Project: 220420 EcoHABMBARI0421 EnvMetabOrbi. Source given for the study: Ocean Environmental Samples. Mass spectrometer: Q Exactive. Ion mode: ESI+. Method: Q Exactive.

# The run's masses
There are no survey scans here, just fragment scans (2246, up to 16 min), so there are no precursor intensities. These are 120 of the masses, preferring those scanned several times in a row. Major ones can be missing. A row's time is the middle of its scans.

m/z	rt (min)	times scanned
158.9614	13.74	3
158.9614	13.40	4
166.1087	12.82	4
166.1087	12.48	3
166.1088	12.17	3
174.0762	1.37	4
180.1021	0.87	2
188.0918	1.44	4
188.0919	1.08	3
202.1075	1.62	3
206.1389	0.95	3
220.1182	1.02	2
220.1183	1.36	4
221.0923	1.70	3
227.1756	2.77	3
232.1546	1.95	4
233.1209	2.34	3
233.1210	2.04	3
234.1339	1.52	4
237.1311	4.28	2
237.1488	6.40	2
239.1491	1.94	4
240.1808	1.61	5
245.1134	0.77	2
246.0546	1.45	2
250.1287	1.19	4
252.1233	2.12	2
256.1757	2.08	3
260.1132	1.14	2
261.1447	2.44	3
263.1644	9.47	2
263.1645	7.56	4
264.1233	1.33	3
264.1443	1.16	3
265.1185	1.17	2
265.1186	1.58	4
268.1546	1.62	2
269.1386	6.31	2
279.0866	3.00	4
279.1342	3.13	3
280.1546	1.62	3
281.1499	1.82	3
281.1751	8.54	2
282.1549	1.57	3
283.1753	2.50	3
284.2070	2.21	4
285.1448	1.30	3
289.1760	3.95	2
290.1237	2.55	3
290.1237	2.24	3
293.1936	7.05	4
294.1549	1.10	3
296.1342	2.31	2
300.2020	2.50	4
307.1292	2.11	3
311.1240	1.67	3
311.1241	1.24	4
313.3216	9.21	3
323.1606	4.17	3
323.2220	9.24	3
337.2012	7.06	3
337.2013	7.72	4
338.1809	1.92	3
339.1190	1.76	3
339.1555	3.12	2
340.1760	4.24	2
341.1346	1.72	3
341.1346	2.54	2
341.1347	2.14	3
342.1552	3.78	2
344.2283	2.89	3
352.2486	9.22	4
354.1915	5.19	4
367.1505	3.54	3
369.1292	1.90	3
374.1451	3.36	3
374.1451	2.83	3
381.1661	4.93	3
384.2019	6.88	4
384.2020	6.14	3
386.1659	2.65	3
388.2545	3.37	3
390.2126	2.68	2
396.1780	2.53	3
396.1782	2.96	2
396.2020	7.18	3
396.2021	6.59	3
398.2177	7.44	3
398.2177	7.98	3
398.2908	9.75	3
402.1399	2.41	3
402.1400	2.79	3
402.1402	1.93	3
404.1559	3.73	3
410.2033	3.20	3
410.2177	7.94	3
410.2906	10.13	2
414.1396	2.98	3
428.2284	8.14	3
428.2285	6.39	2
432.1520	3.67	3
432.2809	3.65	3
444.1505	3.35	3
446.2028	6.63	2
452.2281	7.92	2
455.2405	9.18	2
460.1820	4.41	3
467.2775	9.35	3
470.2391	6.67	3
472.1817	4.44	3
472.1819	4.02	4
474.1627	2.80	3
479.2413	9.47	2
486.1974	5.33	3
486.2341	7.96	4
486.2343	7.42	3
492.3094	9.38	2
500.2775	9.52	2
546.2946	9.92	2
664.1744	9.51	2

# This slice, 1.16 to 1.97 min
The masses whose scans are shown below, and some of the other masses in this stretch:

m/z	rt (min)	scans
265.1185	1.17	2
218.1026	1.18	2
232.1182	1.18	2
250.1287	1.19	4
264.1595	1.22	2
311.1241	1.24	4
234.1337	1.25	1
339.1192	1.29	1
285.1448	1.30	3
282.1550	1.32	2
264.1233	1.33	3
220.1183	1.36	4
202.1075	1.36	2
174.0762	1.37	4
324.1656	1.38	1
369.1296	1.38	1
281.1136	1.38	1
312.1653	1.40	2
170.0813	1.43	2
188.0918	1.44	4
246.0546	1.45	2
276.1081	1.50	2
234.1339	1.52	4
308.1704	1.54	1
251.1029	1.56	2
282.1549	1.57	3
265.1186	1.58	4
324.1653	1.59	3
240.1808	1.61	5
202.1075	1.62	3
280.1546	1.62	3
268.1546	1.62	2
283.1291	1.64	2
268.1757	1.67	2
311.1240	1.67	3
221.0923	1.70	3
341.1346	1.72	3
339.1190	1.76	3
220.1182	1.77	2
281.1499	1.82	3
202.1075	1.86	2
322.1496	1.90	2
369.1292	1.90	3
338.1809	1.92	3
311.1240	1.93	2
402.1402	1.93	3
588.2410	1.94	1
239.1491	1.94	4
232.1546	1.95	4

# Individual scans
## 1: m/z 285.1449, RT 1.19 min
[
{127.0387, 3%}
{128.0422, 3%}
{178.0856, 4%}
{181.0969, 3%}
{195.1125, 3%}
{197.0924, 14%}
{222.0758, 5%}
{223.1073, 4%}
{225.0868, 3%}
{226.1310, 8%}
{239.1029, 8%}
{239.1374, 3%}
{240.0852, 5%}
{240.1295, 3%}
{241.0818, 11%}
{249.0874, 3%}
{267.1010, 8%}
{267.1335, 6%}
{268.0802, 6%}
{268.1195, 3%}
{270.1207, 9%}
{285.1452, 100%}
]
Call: Likely Palythene, CC=CNC1=C(OC)C(=NCC(=O)O)CC(O)(CO)C1 (C13H20N2O5, [M+H]+).
Possible structures for C13H20N2O5 [M+H]+ (probability): Palythene, CC=CNC1=C(OC)C(=NCC(=O)O)CC(O)(CO)C1, p=0.75 | not listed, p=0.25
Peaks: m/z 285.1452 C13H21N2O5+ (precursor) | m/z 270.1207 C12H18N2O5+• | m/z 267.1335 C13H19N2O4+ | m/z 241.0818 C10H13N2O5+ | m/z 239.1029 C11H15N2O4+ | m/z 226.1310 C11H18N2O3+• | m/z 225.0868 C10H13N2O4+ | m/z 223.1073 C11H15N2O3+ | m/z 222.0758 C11H12NO4+ | m/z 197.0924 C9H13N2O3+ | m/z 195.1125 C10H15N2O2+ | m/z 181.0969 C9H13N2O2+ | m/z 178.0856 C10H12NO2+ | m/z 127.0387 C6H7O3+

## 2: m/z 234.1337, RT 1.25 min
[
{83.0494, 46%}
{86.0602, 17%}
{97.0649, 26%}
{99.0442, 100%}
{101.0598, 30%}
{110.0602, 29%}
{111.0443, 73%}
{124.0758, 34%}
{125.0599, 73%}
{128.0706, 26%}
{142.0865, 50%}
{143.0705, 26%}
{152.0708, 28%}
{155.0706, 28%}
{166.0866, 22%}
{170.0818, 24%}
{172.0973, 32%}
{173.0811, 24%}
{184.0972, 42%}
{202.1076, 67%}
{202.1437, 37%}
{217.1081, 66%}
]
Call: Tentatively N-(4-hydroxy-2,5-dimethoxy-6-methyloxan-3-yl)acetamide, COC1OC(C)C(OC)C(O)C1NC(C)=O or a related isomer (C10H19NO5, [M+H]+). Likely class: Organooxygen compounds.
Peaks: m/z 217.1081 C10H17O5+ | m/z 202.1076 C9H16NO4+ | m/z 184.0972 C9H14NO3+ | m/z 173.0811 C8H13O4+ | m/z 172.0973 C8H14NO3+ | m/z 170.0818 C8H12NO3+ | m/z 166.0866 C9H12NO2+ | m/z 155.0706 C8H11O3+ | m/z 152.0708 C8H10NO2+ | m/z 143.0705 C7H11O3+ | m/z 142.0865 C7H12NO2+ | m/z 128.0706 C6H10NO2+ | m/z 125.0599 C7H9O2+ | m/z 124.0758 C7H10NO+ | m/z 111.0443 C6H7O2+ | m/z 110.0602 C6H8NO+ | m/z 101.0598 C5H9O2+ | m/z 99.0442 C5H7O2+ | m/z 97.0649 C6H9O+ | m/z 86.0602 C4H8NO+ | m/z 83.0494 C5H7O+

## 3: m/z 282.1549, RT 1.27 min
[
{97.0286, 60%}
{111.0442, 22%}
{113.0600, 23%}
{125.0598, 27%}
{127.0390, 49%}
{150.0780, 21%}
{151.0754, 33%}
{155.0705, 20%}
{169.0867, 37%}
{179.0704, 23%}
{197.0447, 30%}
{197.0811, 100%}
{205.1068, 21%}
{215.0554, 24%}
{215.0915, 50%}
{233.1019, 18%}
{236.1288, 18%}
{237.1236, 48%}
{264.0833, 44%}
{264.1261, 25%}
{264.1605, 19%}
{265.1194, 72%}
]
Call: Tentative composition C11H24NO7+.
Peaks: m/z 233.1019 C10H17O6+ | m/z 215.0915 C10H15O5+ | m/z 205.1068 C9H17O5+ | m/z 197.0811 C10H13O4+ | m/z 179.0704 C10H11O3+ | m/z 169.0867 C9H13O3+ | m/z 155.0705 C8H11O3+ | m/z 151.0754 C9H11O2+ | m/z 127.0390 C6H7O3+ | m/z 125.0598 C7H9O2+ | m/z 113.0600 C6H9O2+ | m/z 111.0442 C6H7O2+ | m/z 97.0286 C5H5O2+

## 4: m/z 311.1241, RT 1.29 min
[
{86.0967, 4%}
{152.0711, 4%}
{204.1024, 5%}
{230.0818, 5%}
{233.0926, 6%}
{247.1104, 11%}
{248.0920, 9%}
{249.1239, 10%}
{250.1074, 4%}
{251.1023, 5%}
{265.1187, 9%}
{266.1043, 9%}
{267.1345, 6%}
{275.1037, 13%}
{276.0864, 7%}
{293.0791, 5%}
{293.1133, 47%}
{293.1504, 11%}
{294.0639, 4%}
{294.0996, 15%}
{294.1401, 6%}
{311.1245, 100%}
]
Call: Ion C14H19N2O6+, likely [M+H]+ of C14H18N2O6; structure open.
Peaks: m/z 311.1245 C14H19N2O6+ (precursor) | m/z 293.1133 C14H17N2O5+ | m/z 276.0864 C14H14NO5+ | m/z 275.1037 C14H15N2O4+ | m/z 267.1345 C13H19N2O4+ | m/z 265.1187 C13H17N2O4+ | m/z 251.1023 C12H15N2O4+ | m/z 250.1074 C13H16NO4+ | m/z 249.1239 C13H17N2O3+ | m/z 248.0920 C13H14NO4+ | m/z 233.0926 C12H13N2O3+ | m/z 230.0818 C13H12NO3+ | m/z 204.1024 C12H14NO2+ | m/z 152.0711 C8H10NO2+ | m/z 86.0967 C5H12N+

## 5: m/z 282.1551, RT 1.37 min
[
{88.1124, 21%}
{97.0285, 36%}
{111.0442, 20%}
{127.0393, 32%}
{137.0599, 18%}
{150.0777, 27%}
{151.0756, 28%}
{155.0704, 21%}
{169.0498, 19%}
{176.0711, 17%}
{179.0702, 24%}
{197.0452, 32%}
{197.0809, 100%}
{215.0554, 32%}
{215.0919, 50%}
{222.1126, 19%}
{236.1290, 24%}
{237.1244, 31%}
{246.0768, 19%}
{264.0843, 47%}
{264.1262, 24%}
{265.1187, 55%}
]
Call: Tentative composition C11H24NO7+. A better scan would help confirm this.
Peaks: m/z 215.0919 C10H15O5+ | m/z 197.0809 C10H13O4+ | m/z 179.0702 C10H11O3+ | m/z 169.0498 C8H9O4+ | m/z 155.0704 C8H11O3+ | m/z 151.0756 C9H11O2+ | m/z 137.0599 C8H9O2+ | m/z 127.0393 C6H7O3+ | m/z 111.0442 C6H7O2+ | m/z 97.0285 C5H5O2+

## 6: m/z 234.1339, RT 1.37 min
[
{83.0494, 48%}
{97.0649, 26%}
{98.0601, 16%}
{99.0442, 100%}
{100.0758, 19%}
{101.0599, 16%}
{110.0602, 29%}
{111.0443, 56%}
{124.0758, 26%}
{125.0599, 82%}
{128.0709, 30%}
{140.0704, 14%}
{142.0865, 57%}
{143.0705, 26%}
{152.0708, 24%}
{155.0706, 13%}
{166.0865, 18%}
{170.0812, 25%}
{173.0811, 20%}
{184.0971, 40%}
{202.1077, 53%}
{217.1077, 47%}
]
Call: Tentatively N-(4-hydroxy-2,5-dimethoxy-6-methyloxan-3-yl)acetamide, COC1OC(C)C(OC)C(O)C1NC(C)=O or a related isomer (C10H19NO5, [M+H]+). Likely class: Organooxygen compounds.
Peaks: m/z 217.1077 C10H17O5+ | m/z 202.1077 C9H16NO4+ | m/z 184.0971 C9H14NO3+ | m/z 173.0811 C8H13O4+ | m/z 170.0812 C8H12NO3+ | m/z 166.0865 C9H12NO2+ | m/z 155.0706 C8H11O3+ | m/z 152.0708 C8H10NO2+ | m/z 143.0705 C7H11O3+ | m/z 142.0865 C7H12NO2+ | m/z 140.0704 C7H10NO2+ | m/z 128.0709 C6H10NO2+ | m/z 125.0599 C7H9O2+ | m/z 124.0758 C7H10NO+ | m/z 111.0443 C6H7O2+ | m/z 110.0602 C6H8NO+ | m/z 101.0599 C5H9O2+ | m/z 100.0758 C5H10NO+ | m/z 99.0442 C5H7O2+ | m/z 98.0601 C5H8NO+ | m/z 97.0649 C6H9O+ | m/z 83.0494 C5H7O+

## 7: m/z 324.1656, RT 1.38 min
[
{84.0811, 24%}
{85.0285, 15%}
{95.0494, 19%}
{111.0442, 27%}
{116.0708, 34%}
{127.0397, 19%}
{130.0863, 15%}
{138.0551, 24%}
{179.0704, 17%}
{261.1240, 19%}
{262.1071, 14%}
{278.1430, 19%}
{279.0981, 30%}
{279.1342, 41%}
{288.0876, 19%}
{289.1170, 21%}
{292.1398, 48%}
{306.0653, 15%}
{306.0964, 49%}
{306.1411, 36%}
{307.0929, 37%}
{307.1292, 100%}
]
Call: The ion is C13H26NO8+. A better scan would help confirm this.

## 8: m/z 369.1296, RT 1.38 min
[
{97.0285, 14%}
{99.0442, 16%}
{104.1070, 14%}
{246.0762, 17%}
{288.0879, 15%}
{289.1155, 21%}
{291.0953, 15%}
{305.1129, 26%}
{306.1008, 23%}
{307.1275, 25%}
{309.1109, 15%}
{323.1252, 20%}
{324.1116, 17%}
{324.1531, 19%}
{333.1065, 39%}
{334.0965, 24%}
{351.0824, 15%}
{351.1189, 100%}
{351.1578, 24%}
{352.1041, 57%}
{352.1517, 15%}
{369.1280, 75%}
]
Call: Ion C16H21N2O8+, likely [M+H]+ of C16H20N2O8; structure open. A better scan would help confirm this.
Peaks: m/z 369.1280 C16H21N2O8+ (precursor) | m/z 352.1041 C16H18NO8+ | m/z 351.1189 C16H19N2O7+ | m/z 323.1252 C15H19N2O6+ | m/z 305.1129 C15H17N2O5+ | m/z 291.0953 C11H17NO8+• | m/z 289.1155 C12H19NO7+• | m/z 288.0879 C15H14NO5+ | m/z 246.0762 C13H12NO4+ | m/z 104.1070 C5H14NO+ | m/z 99.0442 C5H7O2+ | m/z 97.0285 C5H5O2+

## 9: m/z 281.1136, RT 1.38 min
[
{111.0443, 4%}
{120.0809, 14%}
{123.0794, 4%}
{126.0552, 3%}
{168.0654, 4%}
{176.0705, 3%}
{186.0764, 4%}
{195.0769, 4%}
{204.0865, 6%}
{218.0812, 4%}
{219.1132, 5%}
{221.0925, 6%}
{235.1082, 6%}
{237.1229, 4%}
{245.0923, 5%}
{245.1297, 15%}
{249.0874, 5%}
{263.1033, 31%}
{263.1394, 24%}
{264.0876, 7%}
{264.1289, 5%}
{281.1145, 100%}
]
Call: Ion C13H17N2O5+, likely [M+H]+ of C13H16N2O5; structure open. A better scan would help confirm this.
Peaks: m/z 281.1145 C13H17N2O5+ (precursor) | m/z 264.0876 C13H14NO5+ | m/z 263.1033 C13H15N2O4+ | m/z 249.0874 C12H13N2O4+ | m/z 245.0923 C13H13N2O3+ | m/z 237.1229 C12H17N2O3+ | m/z 235.1082 C12H15N2O3+ | m/z 221.0925 C11H13N2O3+ | m/z 219.1132 C12H15N2O2+ | m/z 218.0812 C12H12NO3+ | m/z 204.0865 C8H14NO5+ | m/z 195.0769 C9H11N2O3+ | m/z 186.0764 C8H12NO4+ | m/z 176.0705 C10H10NO2+ | m/z 168.0654 C8H10NO3+ | m/z 126.0552 C6H8NO2+ | m/z 120.0809 C8H10N+ | m/z 111.0443 C6H7O2+

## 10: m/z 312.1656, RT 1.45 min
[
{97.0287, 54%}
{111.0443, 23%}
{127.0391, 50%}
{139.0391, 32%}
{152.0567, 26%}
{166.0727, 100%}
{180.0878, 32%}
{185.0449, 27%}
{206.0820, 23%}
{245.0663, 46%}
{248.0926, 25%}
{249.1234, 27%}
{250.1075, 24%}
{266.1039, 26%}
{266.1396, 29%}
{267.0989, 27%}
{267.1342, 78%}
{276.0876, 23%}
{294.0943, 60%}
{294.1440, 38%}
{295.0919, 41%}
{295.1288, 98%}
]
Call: Tentative composition C12H26NO8+. Another ion of the same compound would help confirm this.

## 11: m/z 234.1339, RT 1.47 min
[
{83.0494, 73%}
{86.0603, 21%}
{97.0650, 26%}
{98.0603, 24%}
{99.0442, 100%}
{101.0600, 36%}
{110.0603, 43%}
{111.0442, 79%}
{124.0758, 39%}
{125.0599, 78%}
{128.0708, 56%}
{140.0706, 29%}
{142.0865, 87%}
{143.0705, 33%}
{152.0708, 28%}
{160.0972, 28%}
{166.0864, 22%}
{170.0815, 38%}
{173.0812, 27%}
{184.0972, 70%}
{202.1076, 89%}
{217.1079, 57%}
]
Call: Tentatively N-(4-hydroxy-2,5-dimethoxy-6-methyloxan-3-yl)acetamide, COC1OC(C)C(OC)C(O)C1NC(C)=O or a related isomer (C10H19NO5, [M+H]+). Likely class: Organooxygen compounds.
Peaks: m/z 217.1079 C10H17O5+ | m/z 202.1076 C9H16NO4+ | m/z 184.0972 C9H14NO3+ | m/z 173.0812 C8H13O4+ | m/z 170.0815 C8H12NO3+ | m/z 166.0864 C9H12NO2+ | m/z 160.0972 C7H14NO3+ | m/z 152.0708 C8H10NO2+ | m/z 143.0705 C7H11O3+ | m/z 142.0865 C7H12NO2+ | m/z 140.0706 C7H10NO2+ | m/z 128.0708 C6H10NO2+ | m/z 125.0599 C7H9O2+ | m/z 124.0758 C7H10NO+ | m/z 111.0442 C6H7O2+ | m/z 110.0603 C6H8NO+ | m/z 101.0600 C5H9O2+ | m/z 99.0442 C5H7O2+ | m/z 98.0603 C5H8NO+ | m/z 97.0650 C6H9O+ | m/z 86.0603 C4H8NO+ | m/z 83.0494 C5H7O+

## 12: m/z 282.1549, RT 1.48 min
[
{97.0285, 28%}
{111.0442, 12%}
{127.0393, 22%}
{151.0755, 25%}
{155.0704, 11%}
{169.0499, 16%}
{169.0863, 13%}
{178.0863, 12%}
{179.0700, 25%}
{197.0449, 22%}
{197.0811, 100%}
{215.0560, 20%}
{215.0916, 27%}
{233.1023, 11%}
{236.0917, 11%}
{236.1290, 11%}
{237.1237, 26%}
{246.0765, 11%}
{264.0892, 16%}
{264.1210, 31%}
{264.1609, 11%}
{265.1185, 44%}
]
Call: Tentative composition C11H24NO7+.
Peaks: m/z 233.1023 C10H17O6+ | m/z 215.0916 C10H15O5+ | m/z 197.0811 C10H13O4+ | m/z 179.0700 C10H11O3+ | m/z 178.0863 C10H12NO2+ | m/z 169.0863 C9H13O3+ | m/z 169.0499 C8H9O4+ | m/z 155.0704 C8H11O3+ | m/z 151.0755 C9H11O2+ | m/z 127.0393 C6H7O3+ | m/z 111.0442 C6H7O2+ | m/z 97.0285 C5H5O2+

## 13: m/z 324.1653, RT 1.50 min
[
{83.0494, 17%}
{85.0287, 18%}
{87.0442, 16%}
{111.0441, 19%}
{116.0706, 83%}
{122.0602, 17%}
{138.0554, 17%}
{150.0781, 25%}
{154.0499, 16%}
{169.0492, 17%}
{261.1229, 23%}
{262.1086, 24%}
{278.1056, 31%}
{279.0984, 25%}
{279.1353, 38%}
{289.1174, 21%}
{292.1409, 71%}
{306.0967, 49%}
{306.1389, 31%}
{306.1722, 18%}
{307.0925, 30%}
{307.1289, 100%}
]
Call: Low-mass fragments fit 122.0602 C7H8NO+, 116.0706 C5H10NO2+, 111.0441 C6H7O2+, 87.0442 C4H7O2+, 85.0287 C4H5O2+, 83.0494 C5H7O+. No formula scored well. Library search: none.

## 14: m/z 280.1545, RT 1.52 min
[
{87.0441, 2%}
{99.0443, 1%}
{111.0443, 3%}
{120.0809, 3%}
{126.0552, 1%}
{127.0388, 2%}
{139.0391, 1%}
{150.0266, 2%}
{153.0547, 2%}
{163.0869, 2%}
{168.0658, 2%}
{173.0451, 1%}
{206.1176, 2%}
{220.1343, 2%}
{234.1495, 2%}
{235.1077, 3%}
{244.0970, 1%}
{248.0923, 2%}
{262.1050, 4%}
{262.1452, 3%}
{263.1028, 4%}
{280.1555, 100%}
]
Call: Tentative composition C15H22NO4+.
Peaks: m/z 280.1555 C15H22NO4+ (precursor) | m/z 234.1495 C14H20NO2+ | m/z 220.1343 C13H18NO2+ | m/z 206.1176 C12H16NO2+ | m/z 168.0658 C8H10NO3+ | m/z 153.0547 C8H9O3+ | m/z 139.0391 C7H7O3+ | m/z 127.0388 C6H7O3+ | m/z 126.0552 C6H8NO2+ | m/z 120.0809 C8H10N+ | m/z 111.0443 C6H7O2+ | m/z 99.0443 C5H7O2+ | m/z 87.0441 C4H7O2+

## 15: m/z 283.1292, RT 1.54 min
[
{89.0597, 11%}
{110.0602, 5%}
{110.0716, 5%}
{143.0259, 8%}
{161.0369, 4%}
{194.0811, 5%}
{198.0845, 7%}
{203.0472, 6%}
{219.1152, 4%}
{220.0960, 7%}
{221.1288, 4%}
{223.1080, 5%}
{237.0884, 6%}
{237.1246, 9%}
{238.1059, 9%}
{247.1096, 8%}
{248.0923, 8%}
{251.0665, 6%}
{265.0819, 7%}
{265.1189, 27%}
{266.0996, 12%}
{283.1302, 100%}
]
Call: Ion C13H19N2O5+, likely [M+H]+ of C13H18N2O5; structure open. A better scan would help confirm this.
Peaks: m/z 283.1302 C13H19N2O5+ (precursor) | m/z 265.1189 C13H17N2O4+ | m/z 248.0923 C13H14NO4+ | m/z 237.1246 C12H17N2O3+ | m/z 223.1080 C11H15N2O3+ | m/z 221.1288 C12H17N2O2+ | m/z 194.0811 C10H12NO3+ | m/z 110.0602 C6H8NO+ | m/z 89.0597 C4H9O2+

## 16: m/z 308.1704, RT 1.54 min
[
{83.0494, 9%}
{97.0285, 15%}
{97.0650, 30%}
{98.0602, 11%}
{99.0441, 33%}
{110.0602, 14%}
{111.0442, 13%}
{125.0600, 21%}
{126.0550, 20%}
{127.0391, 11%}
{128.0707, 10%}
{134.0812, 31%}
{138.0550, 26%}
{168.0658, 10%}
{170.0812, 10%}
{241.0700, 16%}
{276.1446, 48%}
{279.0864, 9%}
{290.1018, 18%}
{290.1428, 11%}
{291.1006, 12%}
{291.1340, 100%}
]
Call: Neutral losses: CH4O to 276.1446. Low-mass fragments fit 134.0812 C5H12NO3+, 128.0707 C6H10NO2+, 99.0441 C5H7O2+, 98.0602 C5H8NO+, 97.0650 C6H9O+, 97.0285 C5H5O2+, 83.0494 C5H7O+. No formula scored well. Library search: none.

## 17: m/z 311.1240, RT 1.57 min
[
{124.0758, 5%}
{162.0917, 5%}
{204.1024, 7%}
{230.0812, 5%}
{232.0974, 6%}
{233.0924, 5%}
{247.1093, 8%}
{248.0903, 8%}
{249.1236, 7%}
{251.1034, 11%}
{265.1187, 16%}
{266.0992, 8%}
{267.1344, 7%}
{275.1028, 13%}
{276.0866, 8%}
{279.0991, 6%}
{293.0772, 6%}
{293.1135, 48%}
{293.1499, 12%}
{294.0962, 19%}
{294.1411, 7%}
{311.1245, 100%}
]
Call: Ion C14H19N2O6+, likely [M+H]+ of C14H18N2O6; structure open.
Peaks: m/z 311.1245 C14H19N2O6+ (precursor) | m/z 293.1135 C14H17N2O5+ | m/z 276.0866 C14H14NO5+ | m/z 275.1028 C14H15N2O4+ | m/z 267.1344 C13H19N2O4+ | m/z 265.1187 C13H17N2O4+ | m/z 251.1034 C12H15N2O4+ | m/z 249.1236 C13H17N2O3+ | m/z 233.0924 C12H13N2O3+ | m/z 232.0974 C13H14NO3+ | m/z 230.0812 C13H12NO3+ | m/z 204.1024 C12H14NO2+ | m/z 162.0917 C10H12NO+ | m/z 124.0758 C7H10NO+

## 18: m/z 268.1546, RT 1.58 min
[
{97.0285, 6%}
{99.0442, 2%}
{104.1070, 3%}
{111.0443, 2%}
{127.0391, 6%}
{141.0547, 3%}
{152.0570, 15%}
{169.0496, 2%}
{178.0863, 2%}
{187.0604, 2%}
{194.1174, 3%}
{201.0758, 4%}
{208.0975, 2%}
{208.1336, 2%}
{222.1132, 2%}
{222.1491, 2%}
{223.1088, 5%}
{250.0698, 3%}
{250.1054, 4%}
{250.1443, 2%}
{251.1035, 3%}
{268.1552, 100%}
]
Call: Tentative composition C14H22NO4+. A better scan would help confirm this.
Peaks: m/z 268.1552 C14H22NO4+ (precursor) | m/z 250.1443 C14H20NO3+ | m/z 222.1491 C13H20NO2+ | m/z 222.1132 C12H16NO3+ | m/z 208.1336 C12H18NO2+ | m/z 208.0975 C11H14NO3+ | m/z 194.1174 C11H16NO2+ | m/z 178.0863 C10H12NO2+ | m/z 169.0496 C8H9O4+ | m/z 141.0547 C7H9O3+ | m/z 127.0391 C6H7O3+ | m/z 111.0443 C6H7O2+ | m/z 104.1070 C5H14NO+ | m/z 99.0442 C5H7O2+ | m/z 97.0285 C5H5O2+

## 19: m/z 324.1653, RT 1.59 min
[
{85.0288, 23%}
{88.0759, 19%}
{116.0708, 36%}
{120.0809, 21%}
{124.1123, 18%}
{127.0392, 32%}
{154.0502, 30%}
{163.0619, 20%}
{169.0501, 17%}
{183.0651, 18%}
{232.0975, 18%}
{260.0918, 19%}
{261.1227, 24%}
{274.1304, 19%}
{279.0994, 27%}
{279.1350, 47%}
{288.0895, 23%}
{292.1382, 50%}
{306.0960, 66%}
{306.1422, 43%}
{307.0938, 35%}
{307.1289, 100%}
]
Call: Neutral losses: CH4O to 292.1382. Low-mass fragments fit 124.1123 C8H14N+, 120.0809 C8H10N+, 116.0708 C5H10NO2+, 88.0759 C4H10NO+, 85.0288 C4H5O2+. Commonly read as 120.0809 (phenylalanine immonium), though other structures fit. No formula scored well. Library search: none.

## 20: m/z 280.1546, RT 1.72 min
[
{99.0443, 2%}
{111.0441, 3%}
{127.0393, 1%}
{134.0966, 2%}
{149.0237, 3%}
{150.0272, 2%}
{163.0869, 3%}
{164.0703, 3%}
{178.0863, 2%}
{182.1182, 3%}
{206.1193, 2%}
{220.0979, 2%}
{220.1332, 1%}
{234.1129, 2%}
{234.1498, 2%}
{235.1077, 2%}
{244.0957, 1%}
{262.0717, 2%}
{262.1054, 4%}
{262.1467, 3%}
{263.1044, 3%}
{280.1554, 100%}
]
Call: Tentative composition C15H22NO4+.
Peaks: m/z 280.1554 C15H22NO4+ (precursor) | m/z 234.1498 C14H20NO2+ | m/z 234.1129 C13H16NO3+ | m/z 220.1332 C13H18NO2+ | m/z 220.0979 C12H14NO3+ | m/z 182.1182 C10H16NO2+ | m/z 178.0863 C10H12NO2+ | m/z 164.0703 C9H10NO2+ | m/z 149.0237 C8H5O3+ | m/z 134.0966 C9H12N+ | m/z 127.0393 C6H7O3+ | m/z 111.0441 C6H7O2+ | m/z 99.0443 C5H7O2+

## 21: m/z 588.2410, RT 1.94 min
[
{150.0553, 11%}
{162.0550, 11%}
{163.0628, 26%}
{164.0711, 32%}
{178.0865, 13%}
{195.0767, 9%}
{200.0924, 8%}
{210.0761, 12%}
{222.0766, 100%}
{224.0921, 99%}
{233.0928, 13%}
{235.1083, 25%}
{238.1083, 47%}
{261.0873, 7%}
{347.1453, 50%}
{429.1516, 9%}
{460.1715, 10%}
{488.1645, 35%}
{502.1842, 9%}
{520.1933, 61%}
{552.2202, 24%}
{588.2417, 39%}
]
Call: Neutral losses: 2 H2O to 552.2202. Ranked ion formulas (unconfirmed): C26H42N3O8S2+ 0.32. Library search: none.

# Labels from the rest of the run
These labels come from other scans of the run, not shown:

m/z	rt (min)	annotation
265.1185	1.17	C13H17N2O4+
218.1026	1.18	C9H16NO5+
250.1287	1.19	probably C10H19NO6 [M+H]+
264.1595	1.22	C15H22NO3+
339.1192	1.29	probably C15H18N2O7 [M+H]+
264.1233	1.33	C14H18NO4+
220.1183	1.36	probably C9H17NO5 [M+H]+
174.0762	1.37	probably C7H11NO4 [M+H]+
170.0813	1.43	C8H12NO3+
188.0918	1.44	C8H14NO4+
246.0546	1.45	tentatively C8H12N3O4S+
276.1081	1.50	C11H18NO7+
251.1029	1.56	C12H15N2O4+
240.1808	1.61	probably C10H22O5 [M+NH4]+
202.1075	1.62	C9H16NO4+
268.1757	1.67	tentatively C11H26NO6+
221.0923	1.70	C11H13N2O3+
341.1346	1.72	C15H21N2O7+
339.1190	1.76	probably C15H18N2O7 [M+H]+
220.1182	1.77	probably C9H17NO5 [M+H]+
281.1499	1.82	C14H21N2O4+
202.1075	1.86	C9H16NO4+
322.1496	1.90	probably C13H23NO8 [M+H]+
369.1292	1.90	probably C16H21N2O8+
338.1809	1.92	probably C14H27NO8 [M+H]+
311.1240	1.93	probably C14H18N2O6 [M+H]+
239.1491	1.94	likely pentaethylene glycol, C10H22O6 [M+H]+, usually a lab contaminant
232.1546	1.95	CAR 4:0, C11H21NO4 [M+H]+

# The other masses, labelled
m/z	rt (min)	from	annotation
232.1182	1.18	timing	probably [M+H-H2O]+ of the molecule that gives 250.1287 (C10H19NO6)
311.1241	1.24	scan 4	probably C14H18N2O6 [M+H]+
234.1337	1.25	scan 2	tentatively N-(4-hydroxy-2,5-dimethoxy-6-methyloxan-3-yl)acetamide or an isomer, C10H19NO5 [M+H]+
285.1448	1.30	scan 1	likely Palythene, C13H20N2O5 [M+H]+
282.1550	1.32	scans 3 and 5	tentatively C11H24NO7+
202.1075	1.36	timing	probably [M+H-H2O]+ of the molecule that gives 220.1183 (C9H17NO5)
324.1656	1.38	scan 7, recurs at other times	probably C13H26NO8+ (perhaps background, or a peak's tail)
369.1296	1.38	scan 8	probably C16H20N2O8 [M+H]+
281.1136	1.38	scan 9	probably C13H16N2O5 [M+H]+
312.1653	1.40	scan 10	tentatively C12H26NO8+
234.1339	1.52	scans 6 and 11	tentatively N-(4-hydroxy-2,5-dimethoxy-6-methyloxan-3-yl)acetamide or an isomer, C10H19NO5 [M+H]+
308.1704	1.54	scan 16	no label
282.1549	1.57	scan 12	tentatively C11H24NO7+
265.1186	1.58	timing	probably [M+H-H2O]+ of the molecule that gives 283.1291 (C13H18N2O5)
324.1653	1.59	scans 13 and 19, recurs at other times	no label (perhaps background, or a peak's tail)
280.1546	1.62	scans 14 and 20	tentatively C15H22NO4+
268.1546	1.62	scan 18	tentatively C14H22NO4+
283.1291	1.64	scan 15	probably C13H18N2O5 [M+H]+
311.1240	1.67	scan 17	probably C14H18N2O6 [M+H]+
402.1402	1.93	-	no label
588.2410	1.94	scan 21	no label

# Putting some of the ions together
- At 1.19 min, 2 masses probably come from one molecule, C10H19NO6: 250.1287 [M+H]+ and 232.1182 [M+H-H2O]+.
- At 1.36 min, 2 masses probably come from one molecule, C9H17NO5: 220.1183 [M+H]+ and 202.1075 [M+H-H2O]+.
- At 1.64 min, 2 masses probably come from one molecule, C13H18N2O5: 283.1291 [M+H]+ and 265.1186 [M+H-H2O]+.